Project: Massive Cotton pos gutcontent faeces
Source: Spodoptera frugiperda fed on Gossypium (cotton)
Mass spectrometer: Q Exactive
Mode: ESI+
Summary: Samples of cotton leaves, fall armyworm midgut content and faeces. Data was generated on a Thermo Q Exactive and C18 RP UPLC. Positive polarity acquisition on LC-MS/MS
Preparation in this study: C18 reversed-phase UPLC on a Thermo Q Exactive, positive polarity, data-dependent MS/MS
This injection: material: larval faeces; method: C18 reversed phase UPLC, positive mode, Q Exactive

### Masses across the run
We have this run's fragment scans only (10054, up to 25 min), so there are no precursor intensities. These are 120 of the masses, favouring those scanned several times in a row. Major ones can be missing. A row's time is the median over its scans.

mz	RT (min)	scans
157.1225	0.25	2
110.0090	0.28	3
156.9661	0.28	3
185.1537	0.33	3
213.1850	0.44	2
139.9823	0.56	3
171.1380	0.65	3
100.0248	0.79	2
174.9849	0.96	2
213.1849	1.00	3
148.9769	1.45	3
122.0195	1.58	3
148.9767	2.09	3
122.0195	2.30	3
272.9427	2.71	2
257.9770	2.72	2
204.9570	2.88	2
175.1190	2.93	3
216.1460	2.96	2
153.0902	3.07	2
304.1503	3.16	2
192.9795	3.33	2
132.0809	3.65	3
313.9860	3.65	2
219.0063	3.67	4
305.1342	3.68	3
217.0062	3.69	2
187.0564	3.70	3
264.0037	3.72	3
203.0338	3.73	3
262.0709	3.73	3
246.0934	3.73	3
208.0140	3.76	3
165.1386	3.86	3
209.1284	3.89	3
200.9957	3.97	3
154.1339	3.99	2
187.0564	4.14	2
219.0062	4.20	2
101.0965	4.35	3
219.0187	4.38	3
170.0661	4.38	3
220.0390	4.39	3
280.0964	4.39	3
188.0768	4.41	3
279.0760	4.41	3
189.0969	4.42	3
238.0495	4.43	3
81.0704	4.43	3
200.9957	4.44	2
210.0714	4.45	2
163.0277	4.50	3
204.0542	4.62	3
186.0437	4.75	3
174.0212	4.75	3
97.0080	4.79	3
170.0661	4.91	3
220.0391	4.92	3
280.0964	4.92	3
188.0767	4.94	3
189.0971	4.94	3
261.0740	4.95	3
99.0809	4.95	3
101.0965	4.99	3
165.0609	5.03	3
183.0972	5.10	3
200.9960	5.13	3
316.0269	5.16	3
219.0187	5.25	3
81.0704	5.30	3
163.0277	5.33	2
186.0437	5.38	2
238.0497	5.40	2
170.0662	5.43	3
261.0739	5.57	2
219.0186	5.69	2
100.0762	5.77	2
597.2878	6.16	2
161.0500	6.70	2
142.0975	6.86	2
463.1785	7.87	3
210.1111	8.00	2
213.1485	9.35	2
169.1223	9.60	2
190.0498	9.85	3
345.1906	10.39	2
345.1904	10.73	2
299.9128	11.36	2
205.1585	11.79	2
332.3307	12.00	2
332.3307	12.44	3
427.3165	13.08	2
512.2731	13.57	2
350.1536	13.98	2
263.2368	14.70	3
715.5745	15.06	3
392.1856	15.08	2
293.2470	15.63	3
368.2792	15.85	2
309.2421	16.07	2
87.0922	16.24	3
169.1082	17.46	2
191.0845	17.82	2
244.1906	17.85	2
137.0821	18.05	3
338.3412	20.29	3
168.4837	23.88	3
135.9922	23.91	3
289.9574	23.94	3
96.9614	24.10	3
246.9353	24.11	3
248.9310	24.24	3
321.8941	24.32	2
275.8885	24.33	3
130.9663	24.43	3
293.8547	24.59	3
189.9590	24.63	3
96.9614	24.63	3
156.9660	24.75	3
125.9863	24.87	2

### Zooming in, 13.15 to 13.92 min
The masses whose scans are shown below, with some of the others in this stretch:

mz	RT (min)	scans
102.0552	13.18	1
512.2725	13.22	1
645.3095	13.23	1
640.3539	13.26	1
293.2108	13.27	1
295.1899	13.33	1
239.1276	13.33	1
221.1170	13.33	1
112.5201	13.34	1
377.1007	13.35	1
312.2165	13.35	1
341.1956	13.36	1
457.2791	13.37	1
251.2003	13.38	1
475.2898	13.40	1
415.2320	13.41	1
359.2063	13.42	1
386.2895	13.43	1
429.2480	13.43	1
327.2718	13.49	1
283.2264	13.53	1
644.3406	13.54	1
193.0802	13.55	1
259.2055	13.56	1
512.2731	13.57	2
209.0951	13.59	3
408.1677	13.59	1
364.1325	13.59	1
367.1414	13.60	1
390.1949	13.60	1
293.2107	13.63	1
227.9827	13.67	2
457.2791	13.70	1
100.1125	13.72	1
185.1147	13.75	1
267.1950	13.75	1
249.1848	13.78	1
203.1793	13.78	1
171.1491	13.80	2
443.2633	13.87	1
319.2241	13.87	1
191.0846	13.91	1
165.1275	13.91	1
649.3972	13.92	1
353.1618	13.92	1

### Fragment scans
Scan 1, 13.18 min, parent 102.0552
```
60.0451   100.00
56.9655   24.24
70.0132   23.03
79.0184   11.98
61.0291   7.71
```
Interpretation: Ion formula C4H8NO2+; adduct and structure open. (p = 0.99). Likely class: Carboxylic acids and derivatives.
Peaks:
- 61.0291 C2H5O2+
- 60.0451 C2H6NO+

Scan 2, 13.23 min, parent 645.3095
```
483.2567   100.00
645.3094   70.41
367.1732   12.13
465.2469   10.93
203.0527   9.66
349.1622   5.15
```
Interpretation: Ion C29H50NaO14+, likely [M+Na]+ of C29H50O14; structure open. (p = 0.97).
Peaks:
- 645.3094 C29H50NaO14+ (precursor)
- 483.2567 C23H40NaO9+
- 465.2469 C23H38NaO8+
- 367.1732 C17H28NaO7+
- 349.1622 C17H26NaO6+
- 203.0527 C6H12NaO6+
Candidates for C29H50O14 [M+Na]+, with the chance of each:
- CCC(C)CC(=O)OC1C(CO)OC(OC2(CO)OC(CO)C(O)C2O)C(OC(=O)C(C)CC)C1OC(=O)CC(C)CC (13%)
- O-acyl sugar AS5, CCCC(C)C(=O)OC1C(CO)OC(OC2(CO)OC(CO)C(O)C2O)C(OC(=O)C(C)CCC)C1OC(=O)C(C)CC (13%)
- CCC(C)CC(=O)OC1C(OC2(CO)OC(CO)C(O)C2O)OC(CO)C(OC(=O)C(C)CC)C1OC(=O)CC(C)CC (9%)
- CCC(C)C(=O)OC1C(CO)OC(OC2(CO)OC(CO)C(O)C2O)C(OC(=O)C(C)CC)C1OC(=O)CCCC(C)C (6%)
- something else (59%)

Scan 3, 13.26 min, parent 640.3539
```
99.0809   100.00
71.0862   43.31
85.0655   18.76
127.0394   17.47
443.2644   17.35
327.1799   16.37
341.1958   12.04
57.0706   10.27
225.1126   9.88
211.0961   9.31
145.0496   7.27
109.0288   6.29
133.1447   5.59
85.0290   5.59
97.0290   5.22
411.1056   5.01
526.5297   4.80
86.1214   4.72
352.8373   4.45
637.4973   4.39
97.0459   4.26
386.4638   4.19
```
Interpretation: Appears at about the same time as scan 2, and the two masses fit one molecule, C29H50O14, as [M+Na]+ there and [M+NH4]+ here. [M+NH4]+ of C29H50O14; a weak lead is CCC(C)CC(=O)OC1C(CO)OC(OC2(CO)OC(CO)C(O)C2O)C(OC(=O)C(C)CC)C1OC(=O)CC(C)CC or something close to it. (p = 0.52).
Peaks:
- 443.2644 C23H39O8+
- 341.1958 C18H29O6+
- 225.1126 C12H17O4+
- 145.0496 C6H9O4+
- 127.0394 C6H7O3+
- 109.0288 C6H5O2+
- 99.0809 C6H11O+
- 97.0290 C5H5O2+
- 85.0655 C5H9O+
- 85.0290 C4H5O2+
- 71.0862 C5H11+
- 57.0706 C4H9+
Candidates for C29H50O14 [M+NH4]+, with the chance of each:
- CCC(C)CC(=O)OC1C(CO)OC(OC2(CO)OC(CO)C(O)C2O)C(OC(=O)C(C)CC)C1OC(=O)CC(C)CC (10%)
- O-acyl sugar AS5, CCCC(C)C(=O)OC1C(CO)OC(OC2(CO)OC(CO)C(O)C2O)C(OC(=O)C(C)CCC)C1OC(=O)C(C)CC (8%)
- CCC(C)CC(=O)OC1C(OC2(CO)OC(CO)C(O)C2O)OC(CO)C(OC(=O)C(C)CC)C1OC(=O)CC(C)CC (8%)
- something else (74%)

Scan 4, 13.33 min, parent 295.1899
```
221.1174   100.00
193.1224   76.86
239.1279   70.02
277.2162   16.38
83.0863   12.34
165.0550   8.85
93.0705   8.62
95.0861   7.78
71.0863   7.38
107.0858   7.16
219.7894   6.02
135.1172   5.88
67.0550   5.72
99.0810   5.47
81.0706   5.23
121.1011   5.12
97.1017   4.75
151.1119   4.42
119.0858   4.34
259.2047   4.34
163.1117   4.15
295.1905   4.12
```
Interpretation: Ion formula C17H27O4+; adduct and structure open. (p = 0.99).
Peaks:
- 295.1905 C17H27O4+ (precursor)
- 239.1279 C13H19O4+
- 221.1174 C13H17O3+
- 193.1224 C12H17O2+
- 165.0550 C9H9O3+
- 163.1117 C11H15O+
- 151.1119 C10H15O+
- 135.1172 C10H15+
- 121.1011 C9H13+
- 119.0858 C9H11+
- 107.0858 C8H11+
- 99.0810 C6H11O+
- 97.1017 C7H13+
- 95.0861 C7H11+
- 93.0705 C7H9+
- 83.0863 C6H11+
- 81.0706 C6H9+
- 71.0863 C5H11+
- 67.0550 C5H7+

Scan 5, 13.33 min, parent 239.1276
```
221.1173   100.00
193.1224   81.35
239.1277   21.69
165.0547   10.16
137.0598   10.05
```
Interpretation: Ion formula C13H19O4+; adduct and structure open. (p = 1.00).
Peaks:
- 239.1277 C13H19O4+ (precursor)
- 221.1173 C13H17O3+
- 193.1224 C12H17O2+
- 165.0547 C9H9O3+
- 137.0598 C8H9O2+

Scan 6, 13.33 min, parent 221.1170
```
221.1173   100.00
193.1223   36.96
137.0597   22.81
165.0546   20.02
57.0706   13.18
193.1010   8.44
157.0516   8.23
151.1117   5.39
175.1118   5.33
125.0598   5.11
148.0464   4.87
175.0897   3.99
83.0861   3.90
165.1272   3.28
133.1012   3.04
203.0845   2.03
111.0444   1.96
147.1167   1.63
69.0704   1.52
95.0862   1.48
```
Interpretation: Ion formula C13H17O3+; adduct and structure open. (p = 1.00).
Peaks:
- 221.1173 C13H17O3+ (precursor)
- 193.1223 C12H17O2+
- 175.1118 C12H15O+
- 165.1272 C11H17O+
- 165.0546 C9H9O3+
- 151.1117 C10H15O+
- 147.1167 C11H15+
- 137.0597 C8H9O2+
- 133.1012 C10H13+
- 125.0598 C7H9O2+
- 111.0444 C6H7O2+
- 95.0862 C7H11+
- 83.0861 C6H11+
- 69.0704 C5H9+
- 57.0706 C4H9+

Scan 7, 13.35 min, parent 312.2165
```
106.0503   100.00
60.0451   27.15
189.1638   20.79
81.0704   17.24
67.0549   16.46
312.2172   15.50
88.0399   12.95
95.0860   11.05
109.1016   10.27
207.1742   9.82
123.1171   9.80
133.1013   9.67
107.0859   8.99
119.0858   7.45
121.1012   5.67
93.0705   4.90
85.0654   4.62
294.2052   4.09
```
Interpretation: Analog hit: 3-hydroxylauroyl serine | CCCCCCCCCC(O)CC(=O)NC(CO)C(=O)O | [M+H-H2O]+ | delta +26.0157 | +C2H2. That gives C17H30NO4+. Reads as C2H2 more (two carbons and a double bond). The link is tentative.
Peaks:
- 312.2172 C17H30NO4+ (precursor)
- 207.1742 C14H23O+
- 189.1638 C14H21+
- 133.1013 C10H13+
- 123.1171 C9H15+
- 121.1012 C9H13+
- 119.0858 C9H11+
- 109.1016 C8H13+
- 107.0859 C8H11+
- 106.0503 C3H8NO3+
- 95.0860 C7H11+
- 93.0705 C7H9+
- 88.0399 C3H6NO2+
- 85.0654 C5H9O+
- 81.0704 C6H9+
- 67.0549 C5H7+
- 60.0451 C2H6NO+

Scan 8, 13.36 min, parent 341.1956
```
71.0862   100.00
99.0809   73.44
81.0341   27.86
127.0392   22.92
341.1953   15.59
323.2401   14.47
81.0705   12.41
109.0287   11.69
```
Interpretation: Ion formula probably C18H29O6+. This ion alone may not settle the call. (p = 0.89).
Peaks:
- 341.1953 C18H29O6+ (precursor)
- 127.0392 C6H7O3+
- 109.0287 C6H5O2+
- 99.0809 C6H11O+
- 81.0705 C6H9+
- 81.0341 C5H5O+
- 71.0862 C5H11+

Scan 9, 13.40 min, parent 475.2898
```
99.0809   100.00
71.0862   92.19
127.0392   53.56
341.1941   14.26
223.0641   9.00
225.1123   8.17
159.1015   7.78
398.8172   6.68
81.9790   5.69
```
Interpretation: Ion C24H43O9+, likely [M+H]+ of C24H42O9; structure open. (p = 0.93). Likely class: Saccharolipids.
Peaks:
- 225.1123 C12H17O4+
- 159.1015 C8H15O3+
- 127.0392 C6H7O3+
- 99.0809 C6H11O+
- 71.0862 C5H11+
Candidates for C24H42O9 [M+H]+, with the chance of each:
- Acyl-sugar G3:18:0(6,7,5), CCC(C)CCC(=O)OC1C(CO)OC(OC(=O)CC(C)C)C(O)C1OC(=O)CCC(C)C (12%)
- CCC(C)CC(=O)OC1C(O)OC(CO)C(OC(=O)CC(C)CC)C1OC(=O)CC(C)CC (in silico) (7%)
- [2,3-di(hexanoyloxy)-4,5,6-trihydroxycyclohexyl] hexanoate, CCCCCC(=O)OC1C(O)C(O)C(O)C(OC(=O)CCCCC)C1OC(=O)CCCCC (6%)
- CCCCCC(=O)OC1C(O)OC(CO)C(OC(=O)CCCCC)C1OC(=O)CCCCC (in silico) (5%)
- something else (70%)

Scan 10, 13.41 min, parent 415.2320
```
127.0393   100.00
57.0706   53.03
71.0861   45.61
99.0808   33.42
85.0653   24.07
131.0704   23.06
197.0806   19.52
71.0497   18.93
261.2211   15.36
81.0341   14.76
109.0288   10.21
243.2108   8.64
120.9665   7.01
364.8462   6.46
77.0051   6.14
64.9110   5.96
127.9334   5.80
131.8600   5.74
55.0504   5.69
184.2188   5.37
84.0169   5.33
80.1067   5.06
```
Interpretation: Ion formula probably C21H35O8+. (p = 0.52).
Peaks:
- 261.2211 C18H29O+
- 243.2108 C18H27+
- 197.0806 C10H13O4+
- 131.0704 C6H11O3+
- 127.0393 C6H7O3+
- 109.0288 C6H5O2+
- 99.0808 C6H11O+
- 85.0653 C5H9O+
- 81.0341 C5H5O+
- 71.0861 C5H11+
- 71.0497 C4H7O+
- 57.0706 C4H9+

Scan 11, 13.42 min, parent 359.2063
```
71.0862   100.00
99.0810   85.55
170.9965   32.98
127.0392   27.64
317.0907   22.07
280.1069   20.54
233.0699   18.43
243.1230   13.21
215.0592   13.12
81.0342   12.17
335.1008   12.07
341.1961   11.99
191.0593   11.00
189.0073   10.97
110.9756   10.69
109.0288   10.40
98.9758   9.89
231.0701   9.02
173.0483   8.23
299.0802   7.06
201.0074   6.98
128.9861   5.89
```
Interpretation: Ion C18H31O7+, likely [M+H]+ of C18H30O7; structure open. (p = 0.77).
Peaks:
- 341.1961 C18H29O6+
- 243.1230 C12H19O5+
- 127.0392 C6H7O3+
- 109.0288 C6H5O2+
- 99.0810 C6H11O+
- 81.0342 C5H5O+
- 71.0862 C5H11+

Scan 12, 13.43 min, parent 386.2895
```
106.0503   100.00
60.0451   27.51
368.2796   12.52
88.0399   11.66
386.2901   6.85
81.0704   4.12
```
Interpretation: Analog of 3-hydroxyhexadecanoyl serine (CCCCCCCCCCCCCC(O)CC(=O)NC(CO)C(=O)O); mass difference +26.0157, +C2H2. That gives C21H39NO5 ([M+H]+). Likely change: C2H2 more (two carbons and a double bond).
Peaks:
- 386.2901 C21H40NO5+ (precursor)
- 368.2796 C21H38NO4+
- 106.0503 C3H8NO3+
- 88.0399 C3H6NO2+
- 81.0704 C6H9+
- 60.0451 C2H6NO+

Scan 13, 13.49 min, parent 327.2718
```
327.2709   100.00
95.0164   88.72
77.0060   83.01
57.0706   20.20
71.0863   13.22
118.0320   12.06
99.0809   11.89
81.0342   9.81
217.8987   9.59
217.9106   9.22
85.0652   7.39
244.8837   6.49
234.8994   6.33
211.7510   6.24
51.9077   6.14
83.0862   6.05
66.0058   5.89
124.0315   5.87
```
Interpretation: Low-mass fragments fit 99.0809 C6H11O+, 85.0652 C5H9O+, 83.0862 C6H11+, 81.0342 C5H5O+, 71.0863 C5H11+, 57.0706 C4H9+. No formula scored well. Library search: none.

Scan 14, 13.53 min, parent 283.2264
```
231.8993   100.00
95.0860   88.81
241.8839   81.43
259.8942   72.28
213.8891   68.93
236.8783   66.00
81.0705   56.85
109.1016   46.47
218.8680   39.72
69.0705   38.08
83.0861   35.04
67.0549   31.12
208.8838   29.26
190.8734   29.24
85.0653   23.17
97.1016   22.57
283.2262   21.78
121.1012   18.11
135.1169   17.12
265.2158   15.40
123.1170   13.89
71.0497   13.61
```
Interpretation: Ion formula C17H31O3+; adduct and structure open.

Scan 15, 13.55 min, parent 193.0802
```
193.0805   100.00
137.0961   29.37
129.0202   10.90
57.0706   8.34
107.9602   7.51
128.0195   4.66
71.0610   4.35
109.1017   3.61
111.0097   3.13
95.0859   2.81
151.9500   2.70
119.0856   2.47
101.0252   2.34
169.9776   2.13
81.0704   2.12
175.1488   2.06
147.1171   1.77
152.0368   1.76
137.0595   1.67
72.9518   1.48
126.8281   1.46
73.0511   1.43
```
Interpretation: Low-mass fragments fit 119.0856 C9H11+, 81.0704 C6H9+. No formula scored well. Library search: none.

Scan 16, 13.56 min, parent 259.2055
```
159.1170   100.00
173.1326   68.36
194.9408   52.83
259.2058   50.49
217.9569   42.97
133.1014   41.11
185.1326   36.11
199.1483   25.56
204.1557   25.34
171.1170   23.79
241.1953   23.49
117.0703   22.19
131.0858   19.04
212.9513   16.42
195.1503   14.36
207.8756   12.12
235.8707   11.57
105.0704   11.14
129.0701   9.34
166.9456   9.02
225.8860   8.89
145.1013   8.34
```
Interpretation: Ion formula C18H27O+; adduct and structure open. (p = 0.99).
Peaks:
- 259.2058 C18H27O+ (precursor)
- 241.1953 C18H25+
- 199.1483 C15H19+
- 185.1326 C14H17+
- 173.1326 C13H17+
- 171.1170 C13H15+
- 159.1170 C12H15+
- 145.1013 C11H13+
- 133.1014 C10H13+
- 131.0858 C10H11+
- 129.0701 C10H9+
- 117.0703 C9H9+
- 105.0704 C8H9+

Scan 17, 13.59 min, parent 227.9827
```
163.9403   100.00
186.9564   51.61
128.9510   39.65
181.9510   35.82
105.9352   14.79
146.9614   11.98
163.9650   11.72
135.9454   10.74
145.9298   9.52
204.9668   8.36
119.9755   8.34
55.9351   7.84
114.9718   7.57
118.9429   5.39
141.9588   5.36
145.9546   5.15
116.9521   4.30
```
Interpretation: Reads as inorganic or metal-containing ion. (p = 0.80)

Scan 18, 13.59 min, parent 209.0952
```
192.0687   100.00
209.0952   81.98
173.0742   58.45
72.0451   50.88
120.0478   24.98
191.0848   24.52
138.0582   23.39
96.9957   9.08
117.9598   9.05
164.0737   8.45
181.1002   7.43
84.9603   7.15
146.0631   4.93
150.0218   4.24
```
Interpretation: Ion formula probably C7H17N2O3S+. This spectrum alone may not be enough to confirm it. (p = 0.84).
Peaks:
- 209.0952 C7H17N2O3S+ (precursor)
- 192.0687 C7H14NO3S+
- 191.0848 C7H15N2O2S+
- 181.1002 C6H17N2O2S+
- 173.0742 C7H13N2OS+
- 164.0737 C6H14NO2S+
- 150.0218 C4H8NO3S+
- 146.0631 C6H12NOS+
- 138.0582 C4H12NO2S+
- 120.0478 C4H10NOS+
- 96.9957 CH5O3S+
- 72.0451 C3H6NO+

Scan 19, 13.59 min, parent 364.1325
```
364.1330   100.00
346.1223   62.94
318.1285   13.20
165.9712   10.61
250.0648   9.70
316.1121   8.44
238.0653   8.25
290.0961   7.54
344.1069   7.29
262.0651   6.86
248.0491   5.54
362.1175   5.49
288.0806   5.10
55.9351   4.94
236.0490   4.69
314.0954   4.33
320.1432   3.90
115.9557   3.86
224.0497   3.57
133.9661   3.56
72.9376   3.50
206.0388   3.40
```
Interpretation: Ion C17H22N3O4S+, likely [M+H]+ of C17H21N3O4S; structure open. (p = 0.73).
Peaks:
- 364.1330 C17H22N3O4S+ (precursor)
- 346.1223 C17H20N3O3S+
- 320.1432 C16H22N3O2S+
- 318.1285 C16H20N3O2S+
- 316.1121 C16H18N3O2S+
- 290.0961 C14H16N3O2S+
- 288.0806 C14H14N3O2S+
- 262.0651 C12H12N3O2S+
- 250.0648 C11H12N3O2S+
- 248.0491 C11H10N3O2S+
- 238.0653 C10H12N3O2S+
- 236.0490 C10H10N3O2S+
- 224.0497 C9H10N3O2S+
- 206.0388 C9H8N3OS+
Candidates for C17H21N3O4S [M+H]+, with the chance of each:
- CC1(C)Cc2c(C#N)c(SCC(=O)O)nc(N3CCOCC3)c2CO1 (21%)
- something else (79%)

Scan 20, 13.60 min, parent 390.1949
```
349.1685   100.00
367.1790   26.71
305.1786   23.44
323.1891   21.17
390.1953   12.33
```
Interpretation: Ranked ion formulas (unconfirmed): C18H32NO6S+ 0.44. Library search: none.

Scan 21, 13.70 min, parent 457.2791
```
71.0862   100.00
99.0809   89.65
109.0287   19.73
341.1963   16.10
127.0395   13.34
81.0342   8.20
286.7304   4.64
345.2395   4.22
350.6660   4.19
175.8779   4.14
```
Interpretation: Ion formula C24H41O8+; adduct and structure open. (p = 0.98).
Peaks:
- 341.1963 C18H29O6+
- 127.0395 C6H7O3+
- 109.0287 C6H5O2+
- 99.0809 C6H11O+
- 81.0342 C5H5O+
- 71.0862 C5H11+

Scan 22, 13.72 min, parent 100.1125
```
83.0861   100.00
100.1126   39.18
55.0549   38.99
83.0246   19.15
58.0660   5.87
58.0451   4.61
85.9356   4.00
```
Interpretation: Ion formula C6H14N+; adduct and structure open. (p = 0.92). Likely class: Organonitrogen compounds.
Peaks:
- 100.1126 C6H14N+ (precursor)
- 83.0861 C6H11+
- 58.0660 C3H8N+
- 55.0549 C4H7+

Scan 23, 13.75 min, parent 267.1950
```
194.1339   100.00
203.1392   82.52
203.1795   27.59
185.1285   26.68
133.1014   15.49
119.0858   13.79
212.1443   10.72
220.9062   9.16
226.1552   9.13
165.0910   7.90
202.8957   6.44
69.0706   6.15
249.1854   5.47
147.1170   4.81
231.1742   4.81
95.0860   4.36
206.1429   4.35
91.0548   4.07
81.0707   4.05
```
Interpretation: Ion formula probably C16H27O3+. This ion alone may not settle the call. Much of the strong signal is not assigned to this ion.

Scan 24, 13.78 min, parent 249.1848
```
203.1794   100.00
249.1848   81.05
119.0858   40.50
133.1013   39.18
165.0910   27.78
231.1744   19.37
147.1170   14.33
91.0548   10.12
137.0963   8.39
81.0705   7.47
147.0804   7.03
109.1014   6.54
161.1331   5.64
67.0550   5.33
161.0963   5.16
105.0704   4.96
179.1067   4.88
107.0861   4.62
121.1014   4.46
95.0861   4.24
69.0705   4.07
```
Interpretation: Ion C16H25O2+, likely [M+H]+ of C16H24O2; structure open. (p = 0.87).
Peaks:
- 249.1848 C16H25O2+ (precursor)
- 231.1744 C16H23O+
- 203.1794 C15H23+
- 179.1067 C11H15O2+
- 165.0910 C10H13O2+
- 161.1331 C12H17+
- 161.0963 C11H13O+
- 147.1170 C11H15+
- 147.0804 C10H11O+
- 137.0963 C9H13O+
- 133.1013 C10H13+
- 121.1014 C9H13+
- 119.0858 C9H11+
- 109.1014 C8H13+
- 107.0861 C8H11+
- 105.0704 C8H9+
- 95.0861 C7H11+
- 91.0548 C7H7+
- 81.0705 C6H9+
- 69.0705 C5H9+
- 67.0550 C5H7+

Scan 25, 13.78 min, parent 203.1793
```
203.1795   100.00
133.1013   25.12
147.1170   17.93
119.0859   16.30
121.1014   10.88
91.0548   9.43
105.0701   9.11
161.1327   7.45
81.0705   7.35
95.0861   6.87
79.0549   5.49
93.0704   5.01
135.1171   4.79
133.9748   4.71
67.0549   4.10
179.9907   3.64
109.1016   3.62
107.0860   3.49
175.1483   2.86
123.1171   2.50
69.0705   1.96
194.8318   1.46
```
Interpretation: Ion formula C15H23+; adduct and structure open. (p = 1.00).
Peaks:
- 203.1795 C15H23+ (precursor)
- 175.1483 C13H19+
- 161.1327 C12H17+
- 147.1170 C11H15+
- 135.1171 C10H15+
- 133.1013 C10H13+
- 123.1171 C9H15+
- 121.1014 C9H13+
- 119.0859 C9H11+
- 109.1016 C8H13+
- 107.0860 C8H11+
- 105.0701 C8H9+
- 95.0861 C7H11+
- 93.0704 C7H9+
- 91.0548 C7H7+
- 81.0705 C6H9+
- 79.0549 C6H7+
- 69.0705 C5H9+
- 67.0549 C5H7+

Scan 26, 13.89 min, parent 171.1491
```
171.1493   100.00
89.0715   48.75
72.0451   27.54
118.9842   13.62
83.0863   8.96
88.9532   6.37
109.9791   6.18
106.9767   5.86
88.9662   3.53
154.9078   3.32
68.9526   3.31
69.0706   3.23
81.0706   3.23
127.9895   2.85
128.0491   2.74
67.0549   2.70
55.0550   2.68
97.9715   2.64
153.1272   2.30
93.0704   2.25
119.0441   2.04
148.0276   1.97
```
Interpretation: [M+H]+ of C9H18N2O, probably 3-Cyclohexyl-1,1-dimethylurea, CN(C)C(=O)NC1CCCCC1. (p = 0.70).
Peaks:
- 171.1493 C9H19N2O+ (precursor)
- 93.0704 C7H9+
- 89.0715 C3H9N2O+
- 83.0863 C6H11+ from *C1CCCCC1
- 81.0706 C6H9+
- 72.0451 C3H6NO+
- 69.0706 C5H9+
- 67.0549 C5H7+
- 55.0550 C4H7+
Candidates for C9H18N2O [M+H]+, with the chance of each:
- 3-Cyclohexyl-1,1-dimethylurea, CN(C)C(=O)NC1CCCCC1 (70%)
- something else (30%)

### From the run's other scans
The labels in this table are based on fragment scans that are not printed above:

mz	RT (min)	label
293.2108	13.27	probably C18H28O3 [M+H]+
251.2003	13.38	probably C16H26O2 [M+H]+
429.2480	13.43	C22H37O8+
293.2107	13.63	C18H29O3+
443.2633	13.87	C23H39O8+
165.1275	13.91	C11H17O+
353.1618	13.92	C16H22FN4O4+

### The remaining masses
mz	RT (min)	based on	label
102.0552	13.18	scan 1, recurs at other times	C4H8NO2+ (perhaps background, or a peak's tail)
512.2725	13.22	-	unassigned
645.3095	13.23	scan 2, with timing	probably [M+Na]+ of the molecule that gives 640.3539 (C29H50O14)
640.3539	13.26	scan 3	tentatively CCC(C)CC(=O)OC1C(CO)OC(OC2(CO)OC(CO)C(O)C2O)C(OC(=O)C(C)CC)C1OC(=O)CC(C)CC or an isomer, C29H50O14 [M+NH4]+
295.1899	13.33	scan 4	C17H27O4+
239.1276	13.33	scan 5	C13H19O4+
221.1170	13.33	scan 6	C13H17O3+
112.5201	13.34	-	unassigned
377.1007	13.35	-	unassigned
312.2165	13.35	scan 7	C17H30NO4+
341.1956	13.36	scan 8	tentatively C18H29O6+
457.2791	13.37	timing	probably [M+H-H2O]+ of the molecule that gives 475.2898 (C24H42O9)
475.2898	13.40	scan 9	probably C24H42O9 [M+H]+
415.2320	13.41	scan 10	tentatively C21H35O8+
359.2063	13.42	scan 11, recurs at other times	probably C18H30O7 [M+H]+ (perhaps background, or a peak's tail)
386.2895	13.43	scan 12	probably C21H39NO5 [M+H]+
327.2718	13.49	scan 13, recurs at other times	unassigned (perhaps background, or a peak's tail)
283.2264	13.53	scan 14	probably C17H31O3+
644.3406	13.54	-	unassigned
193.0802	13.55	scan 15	unassigned
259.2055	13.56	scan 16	C18H27O+
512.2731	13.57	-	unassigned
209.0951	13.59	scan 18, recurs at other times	tentatively C7H17N2O3S+ (perhaps background, or a peak's tail)
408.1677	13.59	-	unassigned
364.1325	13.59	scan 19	probably C17H21N3O4S [M+H]+
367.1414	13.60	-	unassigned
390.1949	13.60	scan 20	unassigned
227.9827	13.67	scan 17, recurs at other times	probably an inorganic or metal-containing ion (perhaps background, or a peak's tail)
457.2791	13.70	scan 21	C24H41O8+
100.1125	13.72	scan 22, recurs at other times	C6H14N+ (perhaps background, or a peak's tail)
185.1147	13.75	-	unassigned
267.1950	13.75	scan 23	tentatively C16H27O3+ (the spectrum may be mixed)
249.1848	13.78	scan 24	probably C16H24O2 [M+H]+
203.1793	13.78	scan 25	C15H23+
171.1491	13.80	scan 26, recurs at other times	likely 3-Cyclohexyl-1,1-dimethylurea, C9H18N2O [M+H]+ (perhaps background, or a peak's tail)
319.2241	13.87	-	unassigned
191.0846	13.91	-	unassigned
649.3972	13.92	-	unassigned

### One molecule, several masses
- At 13.26 min, 2 masses probably come from one molecule, tentatively CCC(C)CC(=O)OC1C(CO)OC(OC2(CO)OC(CO)C(O)C2O)C(OC(=O)C(C)CC)C1OC(=O)CC(C)CC or an isomer (C29H50O14): 640.3539 [M+NH4]+ and 645.3095 [M+Na]+.
- At 13.40 min, 2 masses probably come from one molecule, C24H42O9: 475.2898 [M+H]+ and 457.2791 [M+H-H2O]+.